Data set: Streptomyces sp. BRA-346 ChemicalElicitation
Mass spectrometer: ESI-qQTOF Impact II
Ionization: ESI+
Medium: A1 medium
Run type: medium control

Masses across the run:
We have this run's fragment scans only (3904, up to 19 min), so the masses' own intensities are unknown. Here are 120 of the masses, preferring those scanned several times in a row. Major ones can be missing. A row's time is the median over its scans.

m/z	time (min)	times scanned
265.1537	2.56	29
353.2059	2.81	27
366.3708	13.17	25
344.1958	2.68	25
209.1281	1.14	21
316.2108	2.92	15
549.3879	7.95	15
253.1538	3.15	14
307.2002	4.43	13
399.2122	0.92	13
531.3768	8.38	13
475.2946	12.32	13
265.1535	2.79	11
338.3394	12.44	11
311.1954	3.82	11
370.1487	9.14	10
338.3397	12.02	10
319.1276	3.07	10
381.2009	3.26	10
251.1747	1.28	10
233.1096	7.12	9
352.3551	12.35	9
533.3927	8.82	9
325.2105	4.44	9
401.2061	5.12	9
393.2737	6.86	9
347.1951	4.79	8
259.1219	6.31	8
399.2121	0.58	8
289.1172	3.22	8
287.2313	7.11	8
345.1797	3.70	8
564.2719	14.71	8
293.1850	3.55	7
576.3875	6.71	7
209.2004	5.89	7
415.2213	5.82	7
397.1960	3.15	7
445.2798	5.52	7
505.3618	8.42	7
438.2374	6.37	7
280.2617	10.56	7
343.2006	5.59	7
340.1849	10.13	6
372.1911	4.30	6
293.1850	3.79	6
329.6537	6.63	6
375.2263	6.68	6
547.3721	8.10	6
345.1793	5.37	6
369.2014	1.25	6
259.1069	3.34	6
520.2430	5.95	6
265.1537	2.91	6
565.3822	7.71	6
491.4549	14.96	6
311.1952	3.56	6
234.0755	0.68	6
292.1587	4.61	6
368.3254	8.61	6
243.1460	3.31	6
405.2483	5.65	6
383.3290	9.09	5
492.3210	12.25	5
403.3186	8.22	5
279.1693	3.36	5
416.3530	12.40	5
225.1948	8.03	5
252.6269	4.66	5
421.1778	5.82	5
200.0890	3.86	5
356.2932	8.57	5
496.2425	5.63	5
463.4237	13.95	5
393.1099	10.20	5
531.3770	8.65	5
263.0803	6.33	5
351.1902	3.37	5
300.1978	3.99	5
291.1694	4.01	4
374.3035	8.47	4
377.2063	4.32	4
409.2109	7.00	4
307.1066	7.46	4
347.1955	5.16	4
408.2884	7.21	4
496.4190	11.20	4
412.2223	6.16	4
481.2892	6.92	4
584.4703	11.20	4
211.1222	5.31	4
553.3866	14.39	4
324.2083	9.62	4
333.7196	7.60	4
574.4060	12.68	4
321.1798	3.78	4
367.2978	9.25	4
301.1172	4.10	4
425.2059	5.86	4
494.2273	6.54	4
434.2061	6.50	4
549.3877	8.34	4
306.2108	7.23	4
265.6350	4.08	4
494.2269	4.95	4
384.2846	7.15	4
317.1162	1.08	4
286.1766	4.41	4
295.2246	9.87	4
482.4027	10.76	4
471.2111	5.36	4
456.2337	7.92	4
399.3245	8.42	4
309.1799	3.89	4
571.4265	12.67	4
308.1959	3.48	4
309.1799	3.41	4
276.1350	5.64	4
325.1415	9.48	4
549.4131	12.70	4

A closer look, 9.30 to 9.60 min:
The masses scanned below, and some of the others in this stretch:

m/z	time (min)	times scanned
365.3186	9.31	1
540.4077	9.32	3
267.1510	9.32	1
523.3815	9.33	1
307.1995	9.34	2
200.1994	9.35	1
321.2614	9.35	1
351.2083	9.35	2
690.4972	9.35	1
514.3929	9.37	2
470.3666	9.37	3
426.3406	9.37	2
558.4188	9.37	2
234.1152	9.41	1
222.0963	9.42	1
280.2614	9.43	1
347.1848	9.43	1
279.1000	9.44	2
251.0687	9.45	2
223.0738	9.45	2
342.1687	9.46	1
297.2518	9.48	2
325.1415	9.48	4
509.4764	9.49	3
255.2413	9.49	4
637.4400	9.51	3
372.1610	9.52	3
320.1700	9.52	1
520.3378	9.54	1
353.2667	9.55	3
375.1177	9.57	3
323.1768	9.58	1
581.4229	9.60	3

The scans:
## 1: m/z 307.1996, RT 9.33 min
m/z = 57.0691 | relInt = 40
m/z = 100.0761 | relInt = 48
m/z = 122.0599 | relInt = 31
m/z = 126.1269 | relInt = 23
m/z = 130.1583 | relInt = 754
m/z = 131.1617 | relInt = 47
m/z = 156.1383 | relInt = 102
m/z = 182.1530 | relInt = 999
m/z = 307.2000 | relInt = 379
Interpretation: Formula candidates: C17H27N2O3+, score 0.60. If right, neutral C17H26N2O3, [M+H]+. Under C17H27N2O3+: assigned ions: 182.1530 C11H20NO+, 156.1383 C9H18NO+, 130.1583 C8H20N+, 100.0761 C5H10NO+, 57.0691 C4H9+.

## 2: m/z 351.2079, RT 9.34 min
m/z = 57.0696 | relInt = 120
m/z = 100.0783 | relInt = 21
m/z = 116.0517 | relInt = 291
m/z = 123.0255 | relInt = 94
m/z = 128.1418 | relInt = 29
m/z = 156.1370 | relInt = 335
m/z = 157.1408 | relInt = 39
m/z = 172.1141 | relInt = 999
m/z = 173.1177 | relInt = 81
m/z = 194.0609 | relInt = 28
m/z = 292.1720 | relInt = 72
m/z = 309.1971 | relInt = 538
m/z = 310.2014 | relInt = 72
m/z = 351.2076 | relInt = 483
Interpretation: Ion C19H31N2O2S+, likely [M+H]+ of C19H30N2O2S; structure open. Confidence 0.83.
Peak formulas, by exact mass: m/z 351.2076 precursor; m/z 309.1971 C17H29N2OS+; m/z 292.1720 C17H26NOS+; m/z 172.1141 C9H18NS+; m/z 156.1370 C9H18NO+; m/z 123.0255 C7H7S+; m/z 116.0517 C5H10NS+; m/z 57.0696 C4H9+

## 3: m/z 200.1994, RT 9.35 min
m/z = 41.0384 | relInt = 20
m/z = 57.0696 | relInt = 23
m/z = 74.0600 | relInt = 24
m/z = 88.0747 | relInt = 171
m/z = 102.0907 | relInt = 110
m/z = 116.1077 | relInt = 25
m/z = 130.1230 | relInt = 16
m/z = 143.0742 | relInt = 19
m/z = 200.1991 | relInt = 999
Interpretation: Likely Dodecanamide, CCCCCCCCCCCC(N)=O or a close isomer (C12H25NO, [M+H]+). Confidence 0.81. Likely class: Fatty Acyls.
Peak formulas, by exact mass: m/z 200.1991 precursor; m/z 130.1230 C7H16NO+; m/z 102.0907 C5H12NO+; m/z 88.0747 C4H10NO+; m/z 74.0600 C3H8NO+; m/z 57.0696 C4H9+; m/z 41.0384 C3H5+

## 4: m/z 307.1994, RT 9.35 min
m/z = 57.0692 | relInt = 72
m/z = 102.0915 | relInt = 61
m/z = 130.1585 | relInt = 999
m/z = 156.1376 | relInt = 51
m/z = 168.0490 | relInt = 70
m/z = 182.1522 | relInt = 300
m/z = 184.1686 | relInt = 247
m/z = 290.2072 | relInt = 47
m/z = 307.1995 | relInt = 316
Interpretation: Formula candidates: C17H27N2O3+, score 0.85. If right, neutral C17H26N2O3, [M+H]+. Under C17H27N2O3+: fragment formulas: 184.1686 C11H22NO+, 182.1522 C11H20NO+, 156.1376 C9H18NO+, 130.1585 C8H20N+, 102.0915 C5H12NO+, 57.0692 C4H9+.

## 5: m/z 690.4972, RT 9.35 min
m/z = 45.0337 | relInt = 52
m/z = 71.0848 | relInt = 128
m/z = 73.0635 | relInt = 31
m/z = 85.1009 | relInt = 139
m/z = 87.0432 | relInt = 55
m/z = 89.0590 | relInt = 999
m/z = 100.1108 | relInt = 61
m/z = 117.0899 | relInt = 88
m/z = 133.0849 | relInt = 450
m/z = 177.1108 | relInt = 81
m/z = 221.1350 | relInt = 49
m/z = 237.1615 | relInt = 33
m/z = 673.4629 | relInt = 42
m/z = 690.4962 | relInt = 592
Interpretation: Tentatively CCCCCCCCCOCCOCCOCCOCCOCCOCCOCCOCCOCCOCCOCCOCCO (C33H68O13, [M+NH4]+). Confidence 0.52. Likely class: Organooxygen compounds.
Peak formulas, by exact mass: m/z 690.4962 precursor; m/z 177.1108 C8H17O4+; m/z 133.0849 C6H13O3+; m/z 117.0899 C6H13O2+; m/z 89.0590 C4H9O2+; m/z 87.0432 C4H7O2+; m/z 85.1009 C6H13+; m/z 71.0848 C5H11+; m/z 45.0337 C2H5O+
Candidates for C33H68O13 [M+NH4]+, with the chance of each: CCCCCCCCCOCCOCCOCCOCCOCCOCCOCCOCCOCCOCCOCCOCCO (52%); not listed (48%)

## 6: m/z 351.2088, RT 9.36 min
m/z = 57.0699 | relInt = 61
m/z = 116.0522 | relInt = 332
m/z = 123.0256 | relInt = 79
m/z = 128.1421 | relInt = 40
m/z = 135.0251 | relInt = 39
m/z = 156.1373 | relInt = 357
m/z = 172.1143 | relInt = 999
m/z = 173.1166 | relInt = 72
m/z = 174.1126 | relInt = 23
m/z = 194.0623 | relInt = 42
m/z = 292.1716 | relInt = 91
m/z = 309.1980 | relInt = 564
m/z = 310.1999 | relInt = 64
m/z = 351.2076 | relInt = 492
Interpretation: Ion C19H31N2O2S+, likely [M+H]+ of C19H30N2O2S; structure open. Confidence 0.83.
Peak formulas, by exact mass: m/z 351.2076 precursor; m/z 309.1980 C17H29N2OS+; m/z 292.1716 C17H26NOS+; m/z 194.0623 C10H12NOS+; m/z 172.1143 C9H18NS+; m/z 156.1373 C9H18NO+; m/z 128.1421 C8H18N+; m/z 123.0256 C7H7S+; m/z 116.0522 C5H10NS+; m/z 57.0699 C4H9+

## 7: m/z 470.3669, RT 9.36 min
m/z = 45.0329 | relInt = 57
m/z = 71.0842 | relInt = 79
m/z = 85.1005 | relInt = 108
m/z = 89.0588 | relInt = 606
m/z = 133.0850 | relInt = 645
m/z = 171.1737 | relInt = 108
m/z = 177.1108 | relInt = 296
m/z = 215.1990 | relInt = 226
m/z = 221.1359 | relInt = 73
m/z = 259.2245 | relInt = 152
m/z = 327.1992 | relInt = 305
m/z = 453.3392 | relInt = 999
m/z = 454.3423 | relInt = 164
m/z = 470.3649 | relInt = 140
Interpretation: Tentatively CCCCCCCCCOCCOCCOCCOCCOCCOCCOCCO (C23H48O8, [M+NH4]+). Confidence 0.53. Likely class: Organooxygen compounds.
Peak formulas, by exact mass: m/z 470.3649 precursor; m/z 453.3392 C23H49O8+; m/z 327.1992 C14H31O8+; m/z 221.1359 C10H21O5+; m/z 215.1990 C13H27O2+; m/z 177.1108 C8H17O4+; m/z 171.1737 C11H23O+; m/z 133.0850 C6H13O3+; m/z 89.0588 C4H9O2+; m/z 85.1005 C6H13+; m/z 71.0842 C5H11+; m/z 45.0329 C2H5O+
Candidates for C23H48O8 [M+NH4]+, with the chance of each: CCCCCCCCCOCCOCCOCCOCCOCCOCCOCCO (53%); not listed (47%)

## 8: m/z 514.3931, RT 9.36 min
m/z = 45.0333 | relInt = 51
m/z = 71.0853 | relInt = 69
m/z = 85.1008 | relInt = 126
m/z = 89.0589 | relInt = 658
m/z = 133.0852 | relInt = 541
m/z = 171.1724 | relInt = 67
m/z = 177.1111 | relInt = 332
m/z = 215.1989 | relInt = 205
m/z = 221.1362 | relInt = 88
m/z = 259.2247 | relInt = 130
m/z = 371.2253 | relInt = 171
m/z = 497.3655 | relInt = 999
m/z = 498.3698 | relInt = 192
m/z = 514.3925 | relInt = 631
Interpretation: Tentatively CCCCCCCCCOCCOCCOCCOCCOCCOCCOCCOCCO (C25H52O9, [M+NH4]+). Confidence 0.53.
Peak formulas, by exact mass: m/z 514.3925 precursor; m/z 497.3655 C25H53O9+; m/z 371.2253 C16H35O9+; m/z 259.2247 C15H31O3+; m/z 221.1362 C10H21O5+; m/z 215.1989 C13H27O2+; m/z 177.1111 C8H17O4+; m/z 171.1724 C11H23O+; m/z 133.0852 C6H13O3+; m/z 89.0589 C4H9O2+; m/z 85.1008 C6H13+; m/z 71.0853 C5H11+; m/z 45.0333 C2H5O+
Candidates for C25H52O9 [M+NH4]+, with the chance of each: CCCCCCCCCOCCOCCOCCOCCOCCOCCOCCOCCO (53%); not listed (47%)

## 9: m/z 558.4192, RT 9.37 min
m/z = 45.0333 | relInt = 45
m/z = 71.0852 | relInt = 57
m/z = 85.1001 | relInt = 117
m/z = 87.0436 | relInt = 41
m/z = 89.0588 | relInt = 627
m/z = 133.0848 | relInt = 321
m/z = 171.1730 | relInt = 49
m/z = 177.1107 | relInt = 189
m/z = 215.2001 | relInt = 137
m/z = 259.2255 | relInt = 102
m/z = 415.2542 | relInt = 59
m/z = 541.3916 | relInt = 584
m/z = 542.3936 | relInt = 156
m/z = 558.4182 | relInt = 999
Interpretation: Tentatively CCCCCCCCCOCCOCCOCCOCCOCCOCCOCCOCCOCCO (C27H56O10, [M+NH4]+). Confidence 0.53. Likely class: Organooxygen compounds.
Peak formulas, by exact mass: m/z 558.4182 precursor; m/z 541.3916 C27H57O10+; m/z 415.2542 C18H39O10+; m/z 259.2255 C15H31O3+; m/z 215.2001 C13H27O2+; m/z 177.1107 C8H17O4+; m/z 171.1730 C11H23O+; m/z 133.0848 C6H13O3+; m/z 89.0588 C4H9O2+; m/z 87.0436 C4H7O2+; m/z 85.1001 C6H13+; m/z 71.0852 C5H11+; m/z 45.0333 C2H5O+
Candidates for C27H56O10 [M+NH4]+, with the chance of each: CCCCCCCCCOCCOCCOCCOCCOCCOCCOCCOCCOCCO (53%); not listed (47%)

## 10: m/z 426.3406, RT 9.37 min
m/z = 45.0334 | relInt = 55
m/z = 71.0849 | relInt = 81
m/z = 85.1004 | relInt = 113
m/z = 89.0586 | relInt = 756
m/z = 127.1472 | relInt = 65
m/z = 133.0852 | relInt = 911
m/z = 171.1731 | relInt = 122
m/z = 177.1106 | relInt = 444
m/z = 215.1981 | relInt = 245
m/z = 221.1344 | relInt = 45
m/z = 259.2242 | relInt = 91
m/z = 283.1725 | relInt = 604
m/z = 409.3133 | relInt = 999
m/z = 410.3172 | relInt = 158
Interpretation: Tentatively CCCCCCCCCOCCOCCOCCOCCOCCOCCO (C21H44O7, [M+NH4]+). Confidence 0.63. Likely class: Organooxygen compounds.
Peak formulas, by exact mass: m/z 409.3133 C21H45O7+; m/z 283.1725 C12H27O7+; m/z 215.1981 C13H27O2+; m/z 177.1106 C8H17O4+; m/z 171.1731 C11H23O+; m/z 133.0852 C6H13O3+; m/z 127.1472 C9H19+; m/z 89.0586 C4H9O2+; m/z 85.1004 C6H13+; m/z 71.0849 C5H11+; m/z 45.0334 C2H5O+
Candidates for C21H44O7 [M+NH4]+, with the chance of each: CCCCCCCCCOCCOCCOCCOCCOCCOCCO (63%); not listed (37%)

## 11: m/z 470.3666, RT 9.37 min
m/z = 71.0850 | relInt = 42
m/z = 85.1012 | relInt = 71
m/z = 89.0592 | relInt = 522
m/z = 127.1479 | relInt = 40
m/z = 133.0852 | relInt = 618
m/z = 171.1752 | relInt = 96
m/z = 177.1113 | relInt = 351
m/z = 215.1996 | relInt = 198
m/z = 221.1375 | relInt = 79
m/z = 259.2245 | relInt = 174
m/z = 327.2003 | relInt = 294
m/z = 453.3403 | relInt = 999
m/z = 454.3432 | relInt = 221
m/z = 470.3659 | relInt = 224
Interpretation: Tentatively CCCCCCCCCOCCOCCOCCOCCOCCOCCOCCO (C23H48O8, [M+NH4]+). Confidence 0.53. Likely class: Organooxygen compounds.
Peak formulas, by exact mass: m/z 470.3659 precursor; m/z 453.3403 C23H49O8+; m/z 327.2003 C14H31O8+; m/z 221.1375 C10H21O5+; m/z 215.1996 C13H27O2+; m/z 177.1113 C8H17O4+; m/z 133.0852 C6H13O3+; m/z 89.0592 C4H9O2+; m/z 85.1012 C6H13+; m/z 71.0850 C5H11+
Candidates for C23H48O8 [M+NH4]+, with the chance of each: CCCCCCCCCOCCOCCOCCOCCOCCOCCOCCO (53%); not listed (47%)

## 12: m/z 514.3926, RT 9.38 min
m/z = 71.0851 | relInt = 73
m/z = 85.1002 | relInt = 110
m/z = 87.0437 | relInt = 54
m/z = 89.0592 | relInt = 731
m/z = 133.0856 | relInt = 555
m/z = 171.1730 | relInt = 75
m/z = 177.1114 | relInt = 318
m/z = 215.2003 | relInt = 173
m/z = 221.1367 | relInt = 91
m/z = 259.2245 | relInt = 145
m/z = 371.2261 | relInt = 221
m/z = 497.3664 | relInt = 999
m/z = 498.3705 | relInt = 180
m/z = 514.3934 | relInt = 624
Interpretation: Tentatively CCCCCCCCCOCCOCCOCCOCCOCCOCCOCCOCCO (C25H52O9, [M+NH4]+). Confidence 0.53.
Peak formulas, by exact mass: m/z 514.3934 precursor; m/z 497.3664 C25H53O9+; m/z 371.2261 C16H35O9+; m/z 259.2245 C15H31O3+; m/z 221.1367 C10H21O5+; m/z 215.2003 C13H27O2+; m/z 177.1114 C8H17O4+; m/z 171.1730 C11H23O+; m/z 133.0856 C6H13O3+; m/z 89.0592 C4H9O2+; m/z 87.0437 C4H7O2+; m/z 85.1002 C6H13+; m/z 71.0851 C5H11+
Candidates for C25H52O9 [M+NH4]+, with the chance of each: CCCCCCCCCOCCOCCOCCOCCOCCOCCOCCOCCO (53%); not listed (47%)

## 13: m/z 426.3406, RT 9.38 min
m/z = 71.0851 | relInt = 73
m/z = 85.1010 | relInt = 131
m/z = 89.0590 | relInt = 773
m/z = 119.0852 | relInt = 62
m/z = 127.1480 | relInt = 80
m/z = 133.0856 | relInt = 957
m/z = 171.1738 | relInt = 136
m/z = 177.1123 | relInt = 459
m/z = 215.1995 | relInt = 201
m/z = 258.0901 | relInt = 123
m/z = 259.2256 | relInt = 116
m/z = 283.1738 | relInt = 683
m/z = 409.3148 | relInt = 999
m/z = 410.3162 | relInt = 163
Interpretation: Tentatively CCCCCCCCCOCCOCCOCCOCCOCCOCCO (C21H44O7, [M+NH4]+). Confidence 0.63. Likely class: Organooxygen compounds.
Peak formulas, by exact mass: m/z 409.3148 C21H45O7+; m/z 283.1738 C12H27O7+; m/z 215.1995 C13H27O2+; m/z 177.1123 C8H17O4+; m/z 171.1738 C11H23O+; m/z 133.0856 C6H13O3+; m/z 127.1480 C9H19+; m/z 119.0852 C9H11+; m/z 89.0590 C4H9O2+; m/z 85.1010 C6H13+; m/z 71.0851 C5H11+
Candidates for C21H44O7 [M+NH4]+, with the chance of each: CCCCCCCCCOCCOCCOCCOCCOCCOCCO (63%); not listed (37%)

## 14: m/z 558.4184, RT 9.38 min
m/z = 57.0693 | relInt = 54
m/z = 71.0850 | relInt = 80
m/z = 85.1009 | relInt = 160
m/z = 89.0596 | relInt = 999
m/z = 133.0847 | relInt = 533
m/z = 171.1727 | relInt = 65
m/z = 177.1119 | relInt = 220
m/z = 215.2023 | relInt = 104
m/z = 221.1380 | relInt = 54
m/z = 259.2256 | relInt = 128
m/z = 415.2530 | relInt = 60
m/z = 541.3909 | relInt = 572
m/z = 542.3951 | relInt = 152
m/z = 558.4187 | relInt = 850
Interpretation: Tentatively CCCCCCCCCOCCOCCOCCOCCOCCOCCOCCOCCOCCO (C27H56O10, [M+NH4]+). Confidence 0.53. Likely class: Organooxygen compounds.
Peak formulas, by exact mass: m/z 558.4187 precursor; m/z 541.3909 C27H57O10+; m/z 415.2530 C18H39O10+; m/z 259.2256 C15H31O3+; m/z 221.1380 C10H21O5+; m/z 177.1119 C8H17O4+; m/z 171.1727 C11H23O+; m/z 133.0847 C6H13O3+; m/z 89.0596 C4H9O2+; m/z 85.1009 C6H13+; m/z 71.0850 C5H11+; m/z 57.0693 C4H9+
Candidates for C27H56O10 [M+NH4]+, with the chance of each: CCCCCCCCCOCCOCCOCCOCCOCCOCCOCCOCCOCCO (53%); not listed (47%)

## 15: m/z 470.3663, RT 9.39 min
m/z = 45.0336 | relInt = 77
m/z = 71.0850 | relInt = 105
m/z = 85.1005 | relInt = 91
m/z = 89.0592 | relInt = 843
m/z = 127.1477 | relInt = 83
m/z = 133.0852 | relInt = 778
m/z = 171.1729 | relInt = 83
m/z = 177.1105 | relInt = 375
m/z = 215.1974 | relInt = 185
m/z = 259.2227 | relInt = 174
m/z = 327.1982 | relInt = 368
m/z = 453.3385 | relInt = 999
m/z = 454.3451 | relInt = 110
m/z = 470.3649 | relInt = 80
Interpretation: Tentatively CCCCCCCCCOCCOCCOCCOCCOCCOCCOCCO (C23H48O8, [M+NH4]+). Confidence 0.52. Likely class: Organooxygen compounds.
Peak formulas, by exact mass: m/z 470.3649 precursor; m/z 453.3385 C23H49O8+; m/z 327.1982 C14H31O8+; m/z 177.1105 C8H17O4+; m/z 171.1729 C11H23O+; m/z 133.0852 C6H13O3+; m/z 127.1477 C9H19+; m/z 89.0592 C4H9O2+; m/z 85.1005 C6H13+; m/z 71.0850 C5H11+; m/z 45.0336 C2H5O+
Candidates for C23H48O8 [M+NH4]+, with the chance of each: CCCCCCCCCOCCOCCOCCOCCOCCOCCOCCO (52%); not listed (48%)

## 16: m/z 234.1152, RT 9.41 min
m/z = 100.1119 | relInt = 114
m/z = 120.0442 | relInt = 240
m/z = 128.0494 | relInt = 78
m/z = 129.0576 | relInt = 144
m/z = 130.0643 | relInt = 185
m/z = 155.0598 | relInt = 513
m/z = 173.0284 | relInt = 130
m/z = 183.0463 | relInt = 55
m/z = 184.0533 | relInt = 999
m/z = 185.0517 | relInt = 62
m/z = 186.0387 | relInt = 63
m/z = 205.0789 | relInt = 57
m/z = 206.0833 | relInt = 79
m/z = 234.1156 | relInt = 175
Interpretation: By mass alone: 100.1119 C6H14N+.

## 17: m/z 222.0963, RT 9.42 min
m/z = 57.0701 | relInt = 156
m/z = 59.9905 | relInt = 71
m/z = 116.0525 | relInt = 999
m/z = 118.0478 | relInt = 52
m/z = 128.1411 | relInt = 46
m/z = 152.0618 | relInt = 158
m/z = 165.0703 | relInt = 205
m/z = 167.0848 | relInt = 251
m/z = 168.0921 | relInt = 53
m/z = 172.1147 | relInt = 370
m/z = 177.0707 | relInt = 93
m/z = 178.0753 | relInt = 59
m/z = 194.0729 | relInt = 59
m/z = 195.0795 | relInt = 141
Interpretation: Ion formula probably C9H20NOS2+. The call may need more than this one scan. Confidence 0.62.
Peak formulas, by exact mass: m/z 172.1147 C9H18NS+; m/z 116.0525 C5H10NS+; m/z 59.9905 CH2NS+; m/z 57.0701 C4H9+
Candidates for C9H19NOS2 [M+H]+, with the chance of each: hydroxy N,N-dibutylcarbamodithioate, CCCCN(CCCC)C(=S)SO (32%); not listed (68%)

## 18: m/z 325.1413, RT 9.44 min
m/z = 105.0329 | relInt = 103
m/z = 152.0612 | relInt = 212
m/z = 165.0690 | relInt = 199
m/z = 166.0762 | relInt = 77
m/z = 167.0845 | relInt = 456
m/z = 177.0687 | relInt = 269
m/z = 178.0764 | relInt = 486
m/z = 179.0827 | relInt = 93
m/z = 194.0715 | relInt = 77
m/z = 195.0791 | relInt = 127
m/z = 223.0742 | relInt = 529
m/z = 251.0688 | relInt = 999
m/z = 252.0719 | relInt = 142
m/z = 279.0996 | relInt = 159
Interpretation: Ion C20H21O4+, likely [M+H]+ of C20H20O4; structure open. Confidence 0.88.
Peak formulas, by exact mass: m/z 279.0996 C18H15O3+; m/z 251.0688 C16H11O3+; m/z 223.0742 C15H11O2+; m/z 195.0791 C14H11O+; m/z 177.0687 C14H9+; m/z 167.0845 C13H11+; m/z 165.0690 C13H9+; m/z 105.0329 C7H5O+

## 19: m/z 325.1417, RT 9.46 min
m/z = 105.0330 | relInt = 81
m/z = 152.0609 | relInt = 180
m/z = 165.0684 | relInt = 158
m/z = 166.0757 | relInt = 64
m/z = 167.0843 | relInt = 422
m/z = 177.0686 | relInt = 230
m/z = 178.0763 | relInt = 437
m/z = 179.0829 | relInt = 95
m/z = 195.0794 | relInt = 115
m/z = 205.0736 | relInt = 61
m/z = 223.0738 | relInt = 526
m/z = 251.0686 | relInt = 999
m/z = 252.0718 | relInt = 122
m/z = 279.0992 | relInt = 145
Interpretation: Ion C20H21O4+, likely [M+H]+ of C20H20O4; structure open. Confidence 0.89.
Peak formulas, by exact mass: m/z 279.0992 C18H15O3+; m/z 251.0686 C16H11O3+; m/z 223.0738 C15H11O2+; m/z 195.0794 C14H11O+; m/z 177.0686 C14H9+; m/z 167.0843 C13H11+; m/z 165.0684 C13H9+; m/z 105.0330 C7H5O+

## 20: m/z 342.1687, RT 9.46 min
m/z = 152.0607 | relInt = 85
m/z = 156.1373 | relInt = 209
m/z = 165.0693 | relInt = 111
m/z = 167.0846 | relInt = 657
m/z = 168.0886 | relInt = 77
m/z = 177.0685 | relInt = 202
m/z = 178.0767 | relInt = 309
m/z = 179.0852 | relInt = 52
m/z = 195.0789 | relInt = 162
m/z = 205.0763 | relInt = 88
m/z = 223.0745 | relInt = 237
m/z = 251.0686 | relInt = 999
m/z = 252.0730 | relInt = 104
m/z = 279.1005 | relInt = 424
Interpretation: Appears at about the same time as scan 18, and the two masses fit one molecule, C20H20O4, as [M+H]+ there and [M+NH4]+ here. The ion is then C20H24NO4+.
Peak formulas, by exact mass: m/z 279.1005 C18H15O3+; m/z 223.0745 C15H11O2+; m/z 195.0789 C14H11O+; m/z 179.0852 C14H11+; m/z 177.0685 C14H9+; m/z 167.0846 C13H11+; m/z 165.0693 C13H9+; m/z 156.1373 C9H18NO+

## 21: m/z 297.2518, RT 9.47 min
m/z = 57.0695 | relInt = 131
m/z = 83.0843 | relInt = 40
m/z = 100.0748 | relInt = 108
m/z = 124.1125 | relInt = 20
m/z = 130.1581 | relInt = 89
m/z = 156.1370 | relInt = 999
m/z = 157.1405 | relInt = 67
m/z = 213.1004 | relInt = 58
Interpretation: Formula candidates: C17H33N2O2+, score 0.81. Under C17H33N2O2+: assigned product ions: 156.1370 C9H18NO+, 130.1581 C8H20N+, 100.0748 C5H10NO+, 57.0695 C4H9+.

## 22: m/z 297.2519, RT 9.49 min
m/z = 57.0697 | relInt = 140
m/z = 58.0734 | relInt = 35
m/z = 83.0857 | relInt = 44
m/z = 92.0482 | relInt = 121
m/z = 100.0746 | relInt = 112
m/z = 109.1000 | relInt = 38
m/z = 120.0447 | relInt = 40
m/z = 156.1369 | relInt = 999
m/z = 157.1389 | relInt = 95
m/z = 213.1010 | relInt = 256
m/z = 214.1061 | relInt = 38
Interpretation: Formula candidates: C17H33N2O2+, score 0.79. If right, neutral C17H32N2O2, [M+H]+. Under C17H33N2O2+: fragment formulas: 156.1369 C9H18NO+, 100.0746 C5H10NO+, 92.0482 C6H6N+, 83.0857 C6H11+, 57.0697 C4H9+.

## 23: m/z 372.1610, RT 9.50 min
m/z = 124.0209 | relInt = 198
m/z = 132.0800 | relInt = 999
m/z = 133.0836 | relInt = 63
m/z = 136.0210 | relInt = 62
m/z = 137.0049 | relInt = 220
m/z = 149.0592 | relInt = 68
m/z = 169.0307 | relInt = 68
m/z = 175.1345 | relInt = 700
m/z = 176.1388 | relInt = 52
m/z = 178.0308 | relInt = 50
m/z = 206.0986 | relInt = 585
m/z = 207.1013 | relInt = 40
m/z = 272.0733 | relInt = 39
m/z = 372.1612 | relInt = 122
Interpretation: Ion C21H26NO3S+, likely [M+H]+ of C21H25NO3S; structure open. Confidence 0.86.
Peak formulas, by exact mass: m/z 372.1612 precursor; m/z 206.0986 C12H16NS+; m/z 178.0308 C9H8NOS+; m/z 169.0307 C8H9O2S+; m/z 149.0592 C9H9O2+; m/z 137.0049 C7H5OS+; m/z 136.0210 C7H6NS+; m/z 132.0800 C9H10N+; m/z 124.0209 C6H6NS+

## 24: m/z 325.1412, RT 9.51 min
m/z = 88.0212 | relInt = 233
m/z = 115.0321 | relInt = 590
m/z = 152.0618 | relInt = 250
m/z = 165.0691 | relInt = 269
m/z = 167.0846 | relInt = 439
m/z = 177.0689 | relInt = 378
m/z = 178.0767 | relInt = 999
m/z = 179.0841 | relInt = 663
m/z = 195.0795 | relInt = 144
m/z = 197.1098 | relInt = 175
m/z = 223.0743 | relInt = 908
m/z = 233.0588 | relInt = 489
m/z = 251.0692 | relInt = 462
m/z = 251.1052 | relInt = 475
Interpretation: Tentatively diethyl (E)-2,3-diphenylbut-2-enedioate, CCOC(=O)C(=C(C(=O)OCC)c1ccccc1)c1ccccc1 (C20H20O4, [M+H]+). Confidence 0.57.
Peak formulas, by exact mass: m/z 251.1052 C17H15O2+; m/z 251.0692 C16H11O3+; m/z 223.0743 C15H11O2+; m/z 195.0795 C14H11O+; m/z 179.0841 C14H11+; m/z 177.0689 C14H9+; m/z 167.0846 C13H11+; m/z 165.0691 C13H9+
Candidates for C20H20O4 [M+H]+, with the chance of each: diethyl (E)-2,3-diphenylbut-2-enedioate, CCOC(=O)C(=C(C(=O)OCC)c1ccccc1)c1ccccc1 (57%); not listed (43%)

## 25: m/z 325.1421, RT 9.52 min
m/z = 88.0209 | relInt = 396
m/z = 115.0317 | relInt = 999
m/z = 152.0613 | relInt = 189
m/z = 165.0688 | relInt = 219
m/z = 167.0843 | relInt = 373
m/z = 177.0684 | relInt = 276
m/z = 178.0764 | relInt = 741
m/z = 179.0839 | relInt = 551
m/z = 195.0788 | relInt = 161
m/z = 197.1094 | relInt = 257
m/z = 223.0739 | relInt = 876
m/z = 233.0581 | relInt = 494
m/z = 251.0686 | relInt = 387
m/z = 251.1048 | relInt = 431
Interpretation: Composition C20H21O4+; not identified further. Confidence 1.00.
Peak formulas, by exact mass: m/z 251.1048 C17H15O2+; m/z 251.0686 C16H11O3+; m/z 223.0739 C15H11O2+; m/z 195.0788 C14H11O+; m/z 179.0839 C14H11+; m/z 177.0684 C14H9+; m/z 167.0843 C13H11+; m/z 165.0688 C13H9+

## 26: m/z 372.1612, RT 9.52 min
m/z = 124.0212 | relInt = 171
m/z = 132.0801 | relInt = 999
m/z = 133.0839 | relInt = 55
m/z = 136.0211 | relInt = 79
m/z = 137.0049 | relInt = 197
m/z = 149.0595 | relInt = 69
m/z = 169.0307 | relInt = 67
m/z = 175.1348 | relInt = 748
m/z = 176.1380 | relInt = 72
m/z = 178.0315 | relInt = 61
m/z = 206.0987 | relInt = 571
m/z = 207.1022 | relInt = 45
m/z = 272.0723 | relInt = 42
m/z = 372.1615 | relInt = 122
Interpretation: Ion C21H26NO3S+, likely [M+H]+ of C21H25NO3S; structure open. Confidence 0.86.
Peak formulas, by exact mass: m/z 372.1615 precursor; m/z 272.0723 C15H14NO2S+; m/z 206.0987 C12H16NS+; m/z 178.0315 C9H8NOS+; m/z 169.0307 C8H9O2S+; m/z 149.0595 C9H9O2+; m/z 137.0049 C7H5OS+; m/z 136.0211 C7H6NS+; m/z 132.0801 C9H10N+; m/z 124.0212 C6H6NS+

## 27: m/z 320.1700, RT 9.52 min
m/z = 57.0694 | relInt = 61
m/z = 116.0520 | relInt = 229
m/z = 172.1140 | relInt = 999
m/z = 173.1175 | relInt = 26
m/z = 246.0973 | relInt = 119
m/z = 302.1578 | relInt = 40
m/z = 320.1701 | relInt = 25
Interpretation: Ion formula probably C15H30NO2S2+. Confidence 0.68.
Peak formulas, by exact mass: m/z 320.1701 precursor; m/z 302.1578 C15H28NOS2+; m/z 246.0973 C11H20NOS2+; m/z 172.1140 C9H18NS+; m/z 116.0520 C5H10NS+; m/z 57.0694 C4H9+
Candidates for C15H29NO2S2 [M+H]+, with the chance of each: butyl 2-(dibutylcarbamothioylsulfanyl)acetate, CCCCOC(=O)CSC(=S)N(CCCC)CCCC (12%); not listed (88%)

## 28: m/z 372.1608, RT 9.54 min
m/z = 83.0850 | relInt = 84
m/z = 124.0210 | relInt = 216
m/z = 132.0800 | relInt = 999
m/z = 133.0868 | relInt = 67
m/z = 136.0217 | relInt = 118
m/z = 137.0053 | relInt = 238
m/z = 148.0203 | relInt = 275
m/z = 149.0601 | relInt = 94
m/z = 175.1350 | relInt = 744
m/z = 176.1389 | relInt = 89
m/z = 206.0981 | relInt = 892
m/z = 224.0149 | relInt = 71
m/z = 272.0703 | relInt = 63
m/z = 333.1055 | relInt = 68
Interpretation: Ion C21H26NO3S+, likely [M+H]+ of C21H25NO3S; structure open. Confidence 0.85.
Peak formulas, by exact mass: m/z 272.0703 C15H14NO2S+; m/z 206.0981 C12H16NS+; m/z 149.0601 C9H9O2+; m/z 148.0203 C8H6NS+; m/z 137.0053 C7H5OS+; m/z 136.0217 C7H6NS+; m/z 132.0800 C9H10N+; m/z 124.0210 C6H6NS+; m/z 83.0850 C6H11+

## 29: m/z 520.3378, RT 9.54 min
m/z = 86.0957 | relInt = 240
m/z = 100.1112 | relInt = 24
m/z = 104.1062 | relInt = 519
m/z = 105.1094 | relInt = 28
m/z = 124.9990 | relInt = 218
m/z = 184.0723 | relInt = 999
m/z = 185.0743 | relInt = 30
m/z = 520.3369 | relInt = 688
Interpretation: [M+H]+ of LPC 18:2, C26H50NO7P (rule-based lipid annotation).
Peak formulas, by exact mass: m/z 520.3369 precursor; m/z 184.0723 C5H15NO4P+; m/z 124.9990 C2H6O4P+; m/z 104.1062 C5H14NO+; m/z 86.0957 C5H12N+

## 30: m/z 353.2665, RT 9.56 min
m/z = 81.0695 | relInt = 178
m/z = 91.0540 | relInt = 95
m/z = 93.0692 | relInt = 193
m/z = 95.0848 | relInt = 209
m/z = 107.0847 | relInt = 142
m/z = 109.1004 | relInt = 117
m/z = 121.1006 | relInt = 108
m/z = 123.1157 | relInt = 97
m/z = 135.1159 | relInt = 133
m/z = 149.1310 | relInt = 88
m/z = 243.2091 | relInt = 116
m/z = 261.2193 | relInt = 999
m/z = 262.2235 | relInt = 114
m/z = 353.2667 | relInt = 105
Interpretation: Composition C21H37O4+; not identified further. Confidence 1.00. Likely class: Fatty Acyls.
Peak formulas, by exact mass: m/z 353.2667 precursor; m/z 261.2193 C18H29O+; m/z 243.2091 C18H27+; m/z 149.1310 C11H17+; m/z 135.1159 C10H15+; m/z 123.1157 C9H15+; m/z 121.1006 C9H13+; m/z 109.1004 C8H13+; m/z 107.0847 C8H11+; m/z 95.0848 C7H11+; m/z 93.0692 C7H9+; m/z 91.0540 C7H7+; m/z 81.0695 C6H9+

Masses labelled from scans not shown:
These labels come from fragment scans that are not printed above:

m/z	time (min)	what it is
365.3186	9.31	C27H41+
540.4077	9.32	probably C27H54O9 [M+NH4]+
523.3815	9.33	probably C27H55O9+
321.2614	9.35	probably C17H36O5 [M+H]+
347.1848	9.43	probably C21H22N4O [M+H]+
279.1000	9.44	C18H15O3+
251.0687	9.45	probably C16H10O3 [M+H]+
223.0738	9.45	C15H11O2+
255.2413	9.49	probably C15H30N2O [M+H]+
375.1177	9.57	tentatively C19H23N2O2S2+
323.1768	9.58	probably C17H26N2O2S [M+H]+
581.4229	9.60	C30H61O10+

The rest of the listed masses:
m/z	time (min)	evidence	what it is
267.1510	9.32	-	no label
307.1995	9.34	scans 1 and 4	no label
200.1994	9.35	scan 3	likely Dodecanamide or an isomer, C12H25NO [M+H]+, usually a lab contaminant
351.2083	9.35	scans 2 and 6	probably C19H30N2O2S [M+H]+
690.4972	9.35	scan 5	tentatively CCCCCCCCCOCCOCCOCCOCCOCCOCCOCCOCCOCCOCCOCCOCCO, C33H68O13 [M+NH4]+, usually a lab contaminant
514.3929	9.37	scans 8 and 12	tentatively CCCCCCCCCOCCOCCOCCOCCOCCOCCOCCOCCO, C25H52O9 [M+NH4]+, usually a lab contaminant
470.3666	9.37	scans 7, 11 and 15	tentatively CCCCCCCCCOCCOCCOCCOCCOCCOCCOCCO, C23H48O8 [M+NH4]+, usually a lab contaminant
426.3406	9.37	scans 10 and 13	tentatively CCCCCCCCCOCCOCCOCCOCCOCCOCCO, C21H44O7 [M+NH4]+, usually a lab contaminant
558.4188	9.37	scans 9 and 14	tentatively CCCCCCCCCOCCOCCOCCOCCOCCOCCOCCOCCOCCO, C27H56O10 [M+NH4]+, usually a lab contaminant
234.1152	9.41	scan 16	no label
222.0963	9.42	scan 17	tentatively C9H20NOS2+
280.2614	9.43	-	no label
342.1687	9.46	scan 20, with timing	probably [M+NH4]+ of the molecule that gives 325.1415 (tentatively diethyl (E)-2,3-diphenylbut-2-enedioate)
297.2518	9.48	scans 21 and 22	no label
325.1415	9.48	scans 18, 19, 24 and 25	tentatively diethyl (E)-2,3-diphenylbut-2-enedioate, C20H20O4 [M+H]+
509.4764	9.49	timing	probably [2M+H]+ of the molecule that gives 255.2413 (C15H30N2O)
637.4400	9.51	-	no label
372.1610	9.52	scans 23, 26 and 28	probably C21H25NO3S [M+H]+
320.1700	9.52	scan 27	tentatively C15H30NO2S2+
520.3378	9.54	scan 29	LPC 18:2, C26H50NO7P [M+H]+
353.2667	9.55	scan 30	C21H37O4+

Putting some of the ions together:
- At 9.48 min, 2 masses probably come from one molecule, tentatively diethyl (E)-2,3-diphenylbut-2-enedioate (C20H20O4): 325.1415 [M+H]+ and 342.1687 [M+NH4]+.
- At 9.49 min, 2 masses probably come from one molecule, C15H30N2O: 255.2413 [M+H]+ and 509.4764 [2M+H]+.